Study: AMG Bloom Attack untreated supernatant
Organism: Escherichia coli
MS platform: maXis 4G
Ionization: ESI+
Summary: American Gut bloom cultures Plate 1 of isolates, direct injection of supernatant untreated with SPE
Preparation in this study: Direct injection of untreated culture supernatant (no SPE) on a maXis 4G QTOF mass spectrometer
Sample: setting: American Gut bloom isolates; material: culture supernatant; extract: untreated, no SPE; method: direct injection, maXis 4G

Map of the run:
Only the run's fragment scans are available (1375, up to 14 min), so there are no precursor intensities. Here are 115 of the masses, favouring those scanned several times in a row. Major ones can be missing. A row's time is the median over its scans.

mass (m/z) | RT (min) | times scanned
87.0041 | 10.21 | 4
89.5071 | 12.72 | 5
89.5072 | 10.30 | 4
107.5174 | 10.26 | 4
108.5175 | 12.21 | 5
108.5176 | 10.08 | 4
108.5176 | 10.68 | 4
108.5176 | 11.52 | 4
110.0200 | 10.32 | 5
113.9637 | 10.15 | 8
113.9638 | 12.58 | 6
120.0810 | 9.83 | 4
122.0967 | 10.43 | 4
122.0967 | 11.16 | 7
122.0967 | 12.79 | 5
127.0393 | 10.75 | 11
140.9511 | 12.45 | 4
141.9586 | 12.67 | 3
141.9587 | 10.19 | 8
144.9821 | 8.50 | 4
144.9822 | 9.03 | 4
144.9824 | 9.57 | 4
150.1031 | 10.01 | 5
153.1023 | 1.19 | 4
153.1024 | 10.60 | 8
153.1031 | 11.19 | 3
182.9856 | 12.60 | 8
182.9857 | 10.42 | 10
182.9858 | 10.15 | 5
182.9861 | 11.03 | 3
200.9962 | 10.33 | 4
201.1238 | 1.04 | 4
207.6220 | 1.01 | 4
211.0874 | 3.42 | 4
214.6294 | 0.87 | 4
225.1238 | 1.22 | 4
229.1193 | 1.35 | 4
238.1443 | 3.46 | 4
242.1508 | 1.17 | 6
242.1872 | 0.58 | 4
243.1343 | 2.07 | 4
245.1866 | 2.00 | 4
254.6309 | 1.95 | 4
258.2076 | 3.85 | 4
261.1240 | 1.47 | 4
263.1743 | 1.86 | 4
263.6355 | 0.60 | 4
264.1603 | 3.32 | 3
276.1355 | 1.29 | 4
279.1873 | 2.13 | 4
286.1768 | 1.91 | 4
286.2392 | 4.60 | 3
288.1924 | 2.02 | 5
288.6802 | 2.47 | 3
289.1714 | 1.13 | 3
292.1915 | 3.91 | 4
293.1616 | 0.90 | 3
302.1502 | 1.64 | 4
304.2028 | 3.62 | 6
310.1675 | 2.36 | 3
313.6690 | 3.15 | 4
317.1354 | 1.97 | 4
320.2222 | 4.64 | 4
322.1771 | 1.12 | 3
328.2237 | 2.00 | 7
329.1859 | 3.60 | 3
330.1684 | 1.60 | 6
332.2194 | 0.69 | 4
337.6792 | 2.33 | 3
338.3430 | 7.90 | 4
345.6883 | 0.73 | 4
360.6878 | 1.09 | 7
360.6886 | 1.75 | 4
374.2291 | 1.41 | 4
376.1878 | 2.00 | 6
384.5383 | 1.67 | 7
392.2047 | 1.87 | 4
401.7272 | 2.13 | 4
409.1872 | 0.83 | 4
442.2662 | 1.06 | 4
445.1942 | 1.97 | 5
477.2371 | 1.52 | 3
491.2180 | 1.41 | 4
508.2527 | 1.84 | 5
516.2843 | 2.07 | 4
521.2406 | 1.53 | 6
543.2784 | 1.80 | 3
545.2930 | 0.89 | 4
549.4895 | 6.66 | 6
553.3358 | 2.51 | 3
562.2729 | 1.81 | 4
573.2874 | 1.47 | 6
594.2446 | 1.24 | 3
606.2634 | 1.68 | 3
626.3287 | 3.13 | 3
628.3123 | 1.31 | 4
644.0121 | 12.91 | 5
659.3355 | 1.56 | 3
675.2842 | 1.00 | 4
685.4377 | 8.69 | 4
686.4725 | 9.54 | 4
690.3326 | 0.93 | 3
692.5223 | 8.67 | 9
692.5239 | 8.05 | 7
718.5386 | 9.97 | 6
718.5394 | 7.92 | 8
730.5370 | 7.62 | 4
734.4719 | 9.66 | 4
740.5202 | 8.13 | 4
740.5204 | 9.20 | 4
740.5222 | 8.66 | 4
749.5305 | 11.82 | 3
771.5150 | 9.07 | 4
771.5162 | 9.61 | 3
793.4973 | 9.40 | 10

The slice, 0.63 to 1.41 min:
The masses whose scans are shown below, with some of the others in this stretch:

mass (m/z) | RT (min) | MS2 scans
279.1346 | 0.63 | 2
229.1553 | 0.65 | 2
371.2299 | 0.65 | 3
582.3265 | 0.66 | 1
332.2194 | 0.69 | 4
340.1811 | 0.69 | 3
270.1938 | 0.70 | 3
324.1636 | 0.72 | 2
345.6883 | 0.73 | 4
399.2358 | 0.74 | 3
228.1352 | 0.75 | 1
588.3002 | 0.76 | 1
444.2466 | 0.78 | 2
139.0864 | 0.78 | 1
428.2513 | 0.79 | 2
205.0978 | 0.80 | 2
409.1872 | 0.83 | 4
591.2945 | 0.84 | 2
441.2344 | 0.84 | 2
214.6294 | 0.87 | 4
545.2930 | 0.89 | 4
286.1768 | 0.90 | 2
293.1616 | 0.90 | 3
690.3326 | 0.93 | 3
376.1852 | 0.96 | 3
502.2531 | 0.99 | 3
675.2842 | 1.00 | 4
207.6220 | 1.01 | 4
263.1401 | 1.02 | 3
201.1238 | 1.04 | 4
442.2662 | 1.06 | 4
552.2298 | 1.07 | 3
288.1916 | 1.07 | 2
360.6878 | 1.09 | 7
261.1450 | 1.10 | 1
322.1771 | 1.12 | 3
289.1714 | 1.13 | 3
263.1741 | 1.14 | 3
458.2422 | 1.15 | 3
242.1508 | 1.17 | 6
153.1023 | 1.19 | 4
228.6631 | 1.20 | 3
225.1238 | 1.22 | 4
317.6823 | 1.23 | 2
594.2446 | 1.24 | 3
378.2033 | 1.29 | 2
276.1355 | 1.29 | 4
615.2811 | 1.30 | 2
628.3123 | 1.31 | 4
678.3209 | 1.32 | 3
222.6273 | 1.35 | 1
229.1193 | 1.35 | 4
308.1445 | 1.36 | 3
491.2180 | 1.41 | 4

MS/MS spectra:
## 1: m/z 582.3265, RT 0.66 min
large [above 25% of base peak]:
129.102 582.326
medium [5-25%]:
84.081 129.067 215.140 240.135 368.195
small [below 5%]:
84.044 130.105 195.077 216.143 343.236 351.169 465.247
Ion C26H44N7O8+, likely [M+H]+ of C26H43N7O8; structure open. Class: Polypeptides.
Peak assignments:
- m/z 84.044 C4H6NO+
- m/z 84.081 C5H10N+
- m/z 129.067 C5H9N2O2+
- m/z 129.102 C6H13N2O+
- m/z 215.140 C10H19N2O3+
- m/z 240.135 C11H18N3O3+
- m/z 582.326 precursor

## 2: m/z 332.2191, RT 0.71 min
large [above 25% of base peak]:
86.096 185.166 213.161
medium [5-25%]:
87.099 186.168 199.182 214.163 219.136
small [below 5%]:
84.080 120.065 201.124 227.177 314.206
Ion C15H30N3O5+, likely [M+H]+ of C15H29N3O5; structure open. Class: Polypeptides.
Peak assignments:
- m/z 86.096 C5H12N+
- m/z 185.166 C10H21N2O+ (loss of C5H9NO4)
- m/z 199.182 C11H23N2O+ (loss of C4H7NO4)
- m/z 201.124 C9H17N2O3+ (loss of C6H13NO2)
- m/z 219.136 C12H17N3O+•
- m/z 227.177 C12H23N2O2+ (loss of C3H7NO3)
- m/z 314.206 C15H28N3O4+ (loss of H2O)
Ranked candidates for C15H29N3O5 [M+H]+:
- 0.09 Leu-Val-Thr, CC(C)CC(N)C(=O)NC(C(=O)NC(C(=O)O)C(C)O)C(C)C
- 0.05 Val-Leu-Thr, CC(C)CC(NC(=O)C(N)C(C)C)C(=O)NC(C(=O)O)C(C)O
- 0.04 Ile-Val-Thr, CCC(C)C(N)C(=O)NC(C(=O)NC(C(=O)O)C(C)O)C(C)C
- 0.82 not listed

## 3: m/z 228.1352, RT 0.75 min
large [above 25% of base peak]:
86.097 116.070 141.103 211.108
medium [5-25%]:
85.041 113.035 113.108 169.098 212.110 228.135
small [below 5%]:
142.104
Ion C10H18N3O3+, likely [M+H]+ of C10H17N3O3; structure open. Class: Carboxylic acids and derivatives.
Peak assignments:
- m/z 85.041 C3H5N2O+ (loss of C7H13NO2)
- m/z 86.097 C5H12N+ (loss of C5H6N2O3)
- m/z 113.035 C4H5N2O2+ (loss of C6H13NO)
- m/z 113.108 C6H13N2+ (loss of C4H5NO3)
- m/z 116.070 C5H10NO2+ (loss of C5H8N2O)
- m/z 141.103 C7H13N2O+ (loss of C3H5NO2)
- m/z 169.098 C8H13N2O2+ (loss of C2H5NO)
- m/z 211.108 C10H15N2O3+ (loss of NH3)
- m/z 228.135 precursor
Ranked candidates for C10H17N3O3 [M+H]+:
- 0.39 Cordycedipeptide A, CCC(C)C1NC(=O)C(CC(N)=O)NC1=O
- 0.20 CC(C)CC1NC(=O)C(CC(N)=O)NC1=O
- 0.41 not listed

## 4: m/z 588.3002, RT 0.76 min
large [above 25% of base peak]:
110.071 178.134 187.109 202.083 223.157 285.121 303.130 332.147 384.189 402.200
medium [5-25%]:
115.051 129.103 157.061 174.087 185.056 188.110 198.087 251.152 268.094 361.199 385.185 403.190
Ion C24H42N7O10+, likely [M+H]+ of C24H41N7O10; structure open. Class: Carboxylic acids and derivatives.
Peak assignments:
- m/z 110.071 C5H8N3+
- m/z 115.051 C4H7N2O2+
- m/z 129.103 C6H13N2O+
- m/z 157.061 C6H9N2O3+
- m/z 174.087 C6H12N3O3+
- m/z 178.134 C10H16N3+
- m/z 185.056 C7H9N2O4+
- m/z 187.109 C8H15N2O3+
- m/z 198.087 C8H12N3O3+
- m/z 402.200 C16H28N5O7+ (loss of C8H14N2O3)

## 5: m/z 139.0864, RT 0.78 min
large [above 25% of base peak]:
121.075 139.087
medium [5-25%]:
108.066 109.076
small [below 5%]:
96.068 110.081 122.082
Ion C7H11N2O+, likely [M+H]+ of C7H10N2O; structure open.
Peak assignments:
- m/z 109.076 C6H9N2+ (loss of CH2O)
- m/z 121.075 C7H9N2+ (loss of H2O)
- m/z 139.087 precursor
Ranked candidates for C7H10N2O [M+H]+:
- 0.19 2-(3-methylpyrazin-2-yl)ethanol, Cc1nccnc1CCO
- 0.19 2-(6-methylpyrazin-2-yl)ethanol, Cc1cncc(CCO)n1
- 0.05 2-(5-methylpyrazin-2-yl)ethanol, Cc1cnc(CCO)cn1
- 0.03 3-(2-methyl-1H-imidazol-5-yl)prop-2-en-1-ol, Cc1ncc(C=CCO)[nH]1
- 0.54 not listed

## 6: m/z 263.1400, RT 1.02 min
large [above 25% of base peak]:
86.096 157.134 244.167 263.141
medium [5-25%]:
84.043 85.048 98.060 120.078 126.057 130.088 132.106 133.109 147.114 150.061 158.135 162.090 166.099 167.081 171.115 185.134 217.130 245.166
By mass alone: 157.134 C8H17N2O+, 86.096 C5H12N+. No formula scored well. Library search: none.

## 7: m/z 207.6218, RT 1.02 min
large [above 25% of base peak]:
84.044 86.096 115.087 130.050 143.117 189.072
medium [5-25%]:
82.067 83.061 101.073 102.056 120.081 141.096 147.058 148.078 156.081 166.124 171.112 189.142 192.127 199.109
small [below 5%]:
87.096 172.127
No formula scored well. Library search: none.

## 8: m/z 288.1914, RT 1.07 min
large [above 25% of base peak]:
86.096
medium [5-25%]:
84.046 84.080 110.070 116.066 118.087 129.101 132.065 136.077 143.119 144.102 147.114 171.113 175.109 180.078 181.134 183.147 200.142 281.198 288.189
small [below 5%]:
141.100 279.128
Ion C13H26N3O4+, likely [M+H]+ of C13H25N3O4; structure open. A better scan would help confirm this.
Peak assignments:
- m/z 84.080 C5H10N+
- m/z 86.096 C5H12N+
- m/z 118.087 C5H12NO2+ (loss of C8H14N2O2)
- m/z 132.065 C5H10NO3+ (loss of C8H16N2O)
- m/z 136.077 C8H10NO+
- m/z 144.102 C7H14NO2+ (loss of C6H12N2O2)
- m/z 147.114 C6H15N2O2+ (loss of C7H11NO2)
- m/z 171.113 C8H15N2O2+ (loss of C5H11NO2)
- m/z 181.134 C10H17N2O+ (loss of C3H9NO3)
- m/z 288.189 precursor
Ranked candidates for C13H25N3O4 [M+H]+:
- 0.31 Leu-Gly-Val, CC(C)CC(N)C(=O)NCC(=O)NC(C(=O)O)C(C)C
- 0.09 Gly-Leu-Val, CC(C)CC(NC(=O)CN)C(=O)NC(C(=O)O)C(C)C
- 0.07 Gly-Ile-Val, CCC(C)C(NC(=O)CN)C(=O)NC(C(=O)O)C(C)C
- 0.05 Ile-Gly-Val, CCC(C)C(N)C(=O)NCC(=O)NC(C(=O)O)C(C)C
- 0.48 not listed

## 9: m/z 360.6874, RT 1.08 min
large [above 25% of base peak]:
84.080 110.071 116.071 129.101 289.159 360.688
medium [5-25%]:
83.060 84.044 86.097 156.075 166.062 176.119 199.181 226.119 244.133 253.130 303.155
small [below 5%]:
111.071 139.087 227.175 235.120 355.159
By mass alone: 116.071 C5H10NO2+, 86.097 C5H12N+, 84.080 C5H10N+, 84.044 C4H6NO+, 83.060 C4H7N2+. No formula scored well. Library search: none.

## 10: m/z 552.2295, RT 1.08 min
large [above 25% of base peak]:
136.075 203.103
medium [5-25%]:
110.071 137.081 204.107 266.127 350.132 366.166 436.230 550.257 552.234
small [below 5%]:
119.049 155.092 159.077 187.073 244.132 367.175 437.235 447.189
Tentatively CC(NC(=O)C(N)CC(=O)O)C(=O)NC(Cc1ccc(O)cc1)C(=O)N1CCCC1C(=O)NC(CO)C(=O)O or a related isomer (C24H33N5O10, [M+H]+). Class: Polypeptides.
Peak assignments:
- m/z 110.071 C5H8N3+
- m/z 119.049 C8H7O+
- m/z 136.075 C8H10NO+
- m/z 155.092 C6H11N4O+
- m/z 159.077 C6H11N2O3+
- m/z 203.103 C8H15N2O4+
- m/z 266.127 C16H16N3O+
- m/z 366.166 C17H24N3O6+ (loss of C7H10N2O4)
- m/z 447.189 C21H27N4O7+ (loss of C3H7NO3)
- m/z 552.234 precursor

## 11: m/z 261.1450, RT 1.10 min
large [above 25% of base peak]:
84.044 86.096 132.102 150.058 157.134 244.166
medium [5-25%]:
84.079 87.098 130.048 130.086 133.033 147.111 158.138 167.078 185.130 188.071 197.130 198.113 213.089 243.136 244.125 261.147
Ion C11H21N2O5+, likely [M+H]+ of C11H20N2O5; structure open. Class: Carboxylic acids and derivatives. A better scan would help confirm this.
Peak assignments:
- m/z 84.044 C4H6NO+ (loss of C7H15NO4)
- m/z 86.096 C5H12N+ (loss of C6H9NO5)
- m/z 130.086 C6H12NO2+ (loss of C5H9NO3)
- m/z 132.102 C6H14NO2+ (loss of C5H7NO3)
- m/z 157.134 C8H17N2O+ (loss of C3H4O4)
- m/z 197.130 C10H17N2O2+ (loss of CH2O2 + H2O)
- m/z 198.113 C10H16NO3+ (loss of CH5NO2)
- m/z 261.147 precursor
Ranked candidates for C11H20N2O5 [M+H]+:
- 0.24 gamma-Glutamylleucine, CC(C)CC(NC(=O)CCC(N)C(=O)O)C(=O)O
- 0.11 gamma-Glu-Ile, CCC(C)C(NC(=O)CCC(N)C(=O)O)C(=O)O
- 0.65 not listed

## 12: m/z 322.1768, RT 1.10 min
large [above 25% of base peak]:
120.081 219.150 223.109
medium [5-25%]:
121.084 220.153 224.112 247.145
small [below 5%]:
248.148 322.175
Likely Val-Phe-Gly, CC(C)C(N)C(=O)NC(Cc1ccccc1)C(=O)NCC(=O)O or a close isomer (C16H23N3O4, [M+H]+). Class: Polypeptides.
Peak assignments:
- m/z 120.081 C8H10N+
- m/z 219.150 C13H19N2O+ (loss of C3H5NO3)
- m/z 223.109 C11H15N2O3+ (loss of C5H9NO)
- m/z 247.145 C14H19N2O2+ (loss of C2H5NO2)
- m/z 322.175 precursor

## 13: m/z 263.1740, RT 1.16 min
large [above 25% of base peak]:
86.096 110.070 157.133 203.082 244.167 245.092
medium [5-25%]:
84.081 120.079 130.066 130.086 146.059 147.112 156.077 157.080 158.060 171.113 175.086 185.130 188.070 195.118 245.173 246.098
By mass alone: 147.112 C6H15N2O2+, 86.096 C5H12N+, 84.081 C5H10N+. No formula scored well. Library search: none.

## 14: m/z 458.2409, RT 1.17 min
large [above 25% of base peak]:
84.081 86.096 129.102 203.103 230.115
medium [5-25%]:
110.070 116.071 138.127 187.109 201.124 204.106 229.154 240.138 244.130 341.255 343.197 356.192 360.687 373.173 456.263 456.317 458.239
By mass alone: 138.127 C9H16N+, 116.071 C5H10NO2+, 86.096 C5H12N+, 84.081 C5H10N+. No formula scored well. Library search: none.

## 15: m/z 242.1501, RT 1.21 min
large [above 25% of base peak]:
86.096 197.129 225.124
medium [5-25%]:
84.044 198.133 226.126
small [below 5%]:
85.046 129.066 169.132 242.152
Tentatively CC(C)CC1NC(=O)C(CCC(N)=O)NC1=O or a related isomer (C11H19N3O3, [M+H]+). Class: Carboxylic acids and derivatives.
Peak assignments:
- m/z 84.044 C4H6NO+ (loss of C7H14N2O2)
- m/z 86.096 C5H12N+ (loss of C6H8N2O3)
- m/z 129.066 C5H9N2O2+ (loss of C6H11NO)
- m/z 197.129 C10H17N2O2+ (loss of CH3NO)
- m/z 225.124 C11H17N2O3+ (loss of NH3)
- m/z 242.152 precursor

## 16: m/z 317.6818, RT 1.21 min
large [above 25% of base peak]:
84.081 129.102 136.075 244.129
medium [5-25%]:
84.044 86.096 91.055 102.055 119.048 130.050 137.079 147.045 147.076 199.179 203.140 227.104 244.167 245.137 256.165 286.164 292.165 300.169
By mass alone: 102.055 C4H8NO2+, 91.055 C7H7+, 86.096 C5H12N+, 84.081 C5H10N+. No formula scored well. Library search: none.

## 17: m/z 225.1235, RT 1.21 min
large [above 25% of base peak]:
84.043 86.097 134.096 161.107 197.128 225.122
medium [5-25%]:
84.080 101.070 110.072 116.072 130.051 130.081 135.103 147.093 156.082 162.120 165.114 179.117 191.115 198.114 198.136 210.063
Comes out with scan 15, and the two masses fit one molecule, C11H19N3O3, as [M+H]+ there and [M+H-NH3]+ here. The ion is then C11H17N2O3+.
Peak assignments:
- m/z 84.080 C5H10N+ (loss of C6H7NO3)
- m/z 86.097 C5H12N+ (loss of C6H5NO3)
- m/z 101.070 C4H9N2O+ (loss of C7H8O2)
- m/z 134.096 C9H12N+ (loss of C2H5NO3)
- m/z 147.093 C9H11N2+ (loss of C2H6O3)
- m/z 161.107 C10H13N2+ (loss of CH2O2 + H2O)
- m/z 197.128 C10H17N2O2+ (loss of CO)
- m/z 225.122 precursor

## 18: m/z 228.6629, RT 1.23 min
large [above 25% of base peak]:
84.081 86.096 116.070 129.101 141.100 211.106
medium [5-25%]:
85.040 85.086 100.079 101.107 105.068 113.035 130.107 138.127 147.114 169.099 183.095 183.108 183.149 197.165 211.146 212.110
No formula scored well. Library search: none.

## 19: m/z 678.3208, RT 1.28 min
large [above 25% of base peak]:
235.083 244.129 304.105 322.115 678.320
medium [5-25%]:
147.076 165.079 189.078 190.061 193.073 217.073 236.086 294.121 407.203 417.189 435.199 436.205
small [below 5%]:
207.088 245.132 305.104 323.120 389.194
Ion C29H44N9O10+, likely [M+H]+ of C29H43N9O10; structure open.
Peak assignments:
- m/z 165.079 C9H11NO2+•
- m/z 189.078 C9H9N4O+
- m/z 190.061 C9H8N3O2+
- m/z 193.073 C8H9N4O2+
- m/z 207.088 C9H11N4O2+
- m/z 678.320 precursor

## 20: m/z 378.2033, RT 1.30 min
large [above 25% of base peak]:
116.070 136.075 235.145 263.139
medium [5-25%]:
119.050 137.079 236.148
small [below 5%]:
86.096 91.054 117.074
Likely Tyr-Val-Pro, CC(C)C(NC(=O)C(N)Cc1ccc(O)cc1)C(=O)N1CCCC1C(=O)O or a close isomer (C19H27N3O5, [M+H]+). Class: Carboxylic acids and derivatives.
Peak assignments:
- m/z 91.054 C7H7+
- m/z 116.070 C5H10NO2+
- m/z 119.050 C8H7O+
- m/z 136.075 C8H10NO+
- m/z 235.145 C13H19N2O2+ (loss of C6H9NO3)
- m/z 263.139 C14H19N2O3+ (loss of C5H9NO2)

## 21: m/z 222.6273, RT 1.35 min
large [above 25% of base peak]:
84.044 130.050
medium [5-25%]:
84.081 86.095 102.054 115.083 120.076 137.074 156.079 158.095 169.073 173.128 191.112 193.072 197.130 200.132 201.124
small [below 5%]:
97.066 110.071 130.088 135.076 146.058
No formula scored well. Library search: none.

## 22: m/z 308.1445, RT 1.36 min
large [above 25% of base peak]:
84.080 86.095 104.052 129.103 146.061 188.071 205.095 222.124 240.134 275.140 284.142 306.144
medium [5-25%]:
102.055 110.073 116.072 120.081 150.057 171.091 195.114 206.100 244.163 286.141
By mass alone: 120.081 C8H10N+, 116.072 C5H10NO2+, 102.055 C4H8NO2+, 84.080 C5H10N+. No formula scored well. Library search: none.

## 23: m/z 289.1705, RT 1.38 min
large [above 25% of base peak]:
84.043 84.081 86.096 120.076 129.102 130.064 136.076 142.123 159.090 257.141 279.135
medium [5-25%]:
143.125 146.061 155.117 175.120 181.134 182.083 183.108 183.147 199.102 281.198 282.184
By mass alone: 86.096 C5H12N+, 84.081 C5H10N+. No formula scored well. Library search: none.

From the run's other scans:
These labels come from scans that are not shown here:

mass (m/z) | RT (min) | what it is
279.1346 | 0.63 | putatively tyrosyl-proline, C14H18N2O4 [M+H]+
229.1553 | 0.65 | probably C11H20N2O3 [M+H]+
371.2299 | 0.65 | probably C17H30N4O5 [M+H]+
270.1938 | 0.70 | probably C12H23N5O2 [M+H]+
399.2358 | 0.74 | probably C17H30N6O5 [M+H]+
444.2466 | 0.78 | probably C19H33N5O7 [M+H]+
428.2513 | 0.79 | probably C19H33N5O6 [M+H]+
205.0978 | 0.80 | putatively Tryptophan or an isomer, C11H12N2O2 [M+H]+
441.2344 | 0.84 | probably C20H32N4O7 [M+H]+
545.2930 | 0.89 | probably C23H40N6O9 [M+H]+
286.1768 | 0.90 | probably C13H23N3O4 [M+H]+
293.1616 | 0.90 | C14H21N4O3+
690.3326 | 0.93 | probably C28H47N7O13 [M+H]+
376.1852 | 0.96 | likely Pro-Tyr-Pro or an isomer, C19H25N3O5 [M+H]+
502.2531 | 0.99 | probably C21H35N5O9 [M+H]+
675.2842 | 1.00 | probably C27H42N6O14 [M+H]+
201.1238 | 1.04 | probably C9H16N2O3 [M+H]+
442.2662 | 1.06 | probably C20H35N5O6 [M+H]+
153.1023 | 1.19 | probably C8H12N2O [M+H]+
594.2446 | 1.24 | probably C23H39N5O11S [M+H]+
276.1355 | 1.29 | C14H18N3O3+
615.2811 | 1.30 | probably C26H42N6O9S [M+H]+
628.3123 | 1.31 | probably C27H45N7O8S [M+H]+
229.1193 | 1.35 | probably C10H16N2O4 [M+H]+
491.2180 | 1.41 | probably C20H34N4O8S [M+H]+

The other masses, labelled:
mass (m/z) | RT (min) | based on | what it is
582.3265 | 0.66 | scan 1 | probably C26H43N7O8 [M+H]+
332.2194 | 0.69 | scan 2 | probably C15H29N3O5 [M+H]+
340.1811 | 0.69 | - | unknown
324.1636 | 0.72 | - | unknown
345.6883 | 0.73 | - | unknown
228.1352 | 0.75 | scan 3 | probably C10H17N3O3 [M+H]+
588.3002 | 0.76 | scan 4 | probably C24H41N7O10 [M+H]+
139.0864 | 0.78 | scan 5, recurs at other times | probably C7H10N2O [M+H]+ (perhaps background, or a peak's tail)
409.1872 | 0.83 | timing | probably [2M+H]+ of the molecule that gives 205.0978 (putatively Tryptophan or an isomer)
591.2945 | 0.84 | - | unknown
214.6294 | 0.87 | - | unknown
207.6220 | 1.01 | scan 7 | unknown
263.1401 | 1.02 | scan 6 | unknown
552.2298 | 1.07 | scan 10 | tentatively CC(NC(=O)C(N)CC(=O)O)C(=O)NC(Cc1ccc(O)cc1)C(=O)N1CCCC1C(=O)NC(CO)C(=O)O or an isomer, C24H33N5O10 [M+H]+
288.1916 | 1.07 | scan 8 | probably C13H25N3O4 [M+H]+
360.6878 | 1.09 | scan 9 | unknown
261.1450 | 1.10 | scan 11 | probably C11H20N2O5 [M+H]+
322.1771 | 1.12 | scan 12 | likely Val-Phe-Gly or an isomer, C16H23N3O4 [M+H]+
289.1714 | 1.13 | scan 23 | unknown
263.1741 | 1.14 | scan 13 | unknown
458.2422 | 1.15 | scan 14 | unknown
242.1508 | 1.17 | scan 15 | tentatively CC(C)CC1NC(=O)C(CCC(N)=O)NC1=O or an isomer, C11H19N3O3 [M+H]+
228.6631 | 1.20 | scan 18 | unknown
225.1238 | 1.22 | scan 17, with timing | probably [M+H-NH3]+ of the molecule that gives 242.1508 (tentatively CC(C)CC1NC(=O)C(CCC(N)=O)NC1=O or an isomer)
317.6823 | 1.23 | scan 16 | unknown
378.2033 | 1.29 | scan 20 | likely Tyr-Val-Pro or an isomer, C19H27N3O5 [M+H]+
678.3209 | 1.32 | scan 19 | probably C29H43N9O10 [M+H]+
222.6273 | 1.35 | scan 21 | unknown
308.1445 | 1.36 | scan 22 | unknown

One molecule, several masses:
- At 0.80 min, 2 masses probably come from one molecule, putatively Tryptophan or an isomer (C11H12N2O2): 205.0978 [M+H]+ and 409.1872 [2M+H]+.
- At 1.17 min, 2 masses probably come from one molecule, tentatively CC(C)CC1NC(=O)C(CCC(N)=O)NC1=O or an isomer (C11H19N3O3): 242.1508 [M+H]+ and 225.1238 [M+H-NH3]+.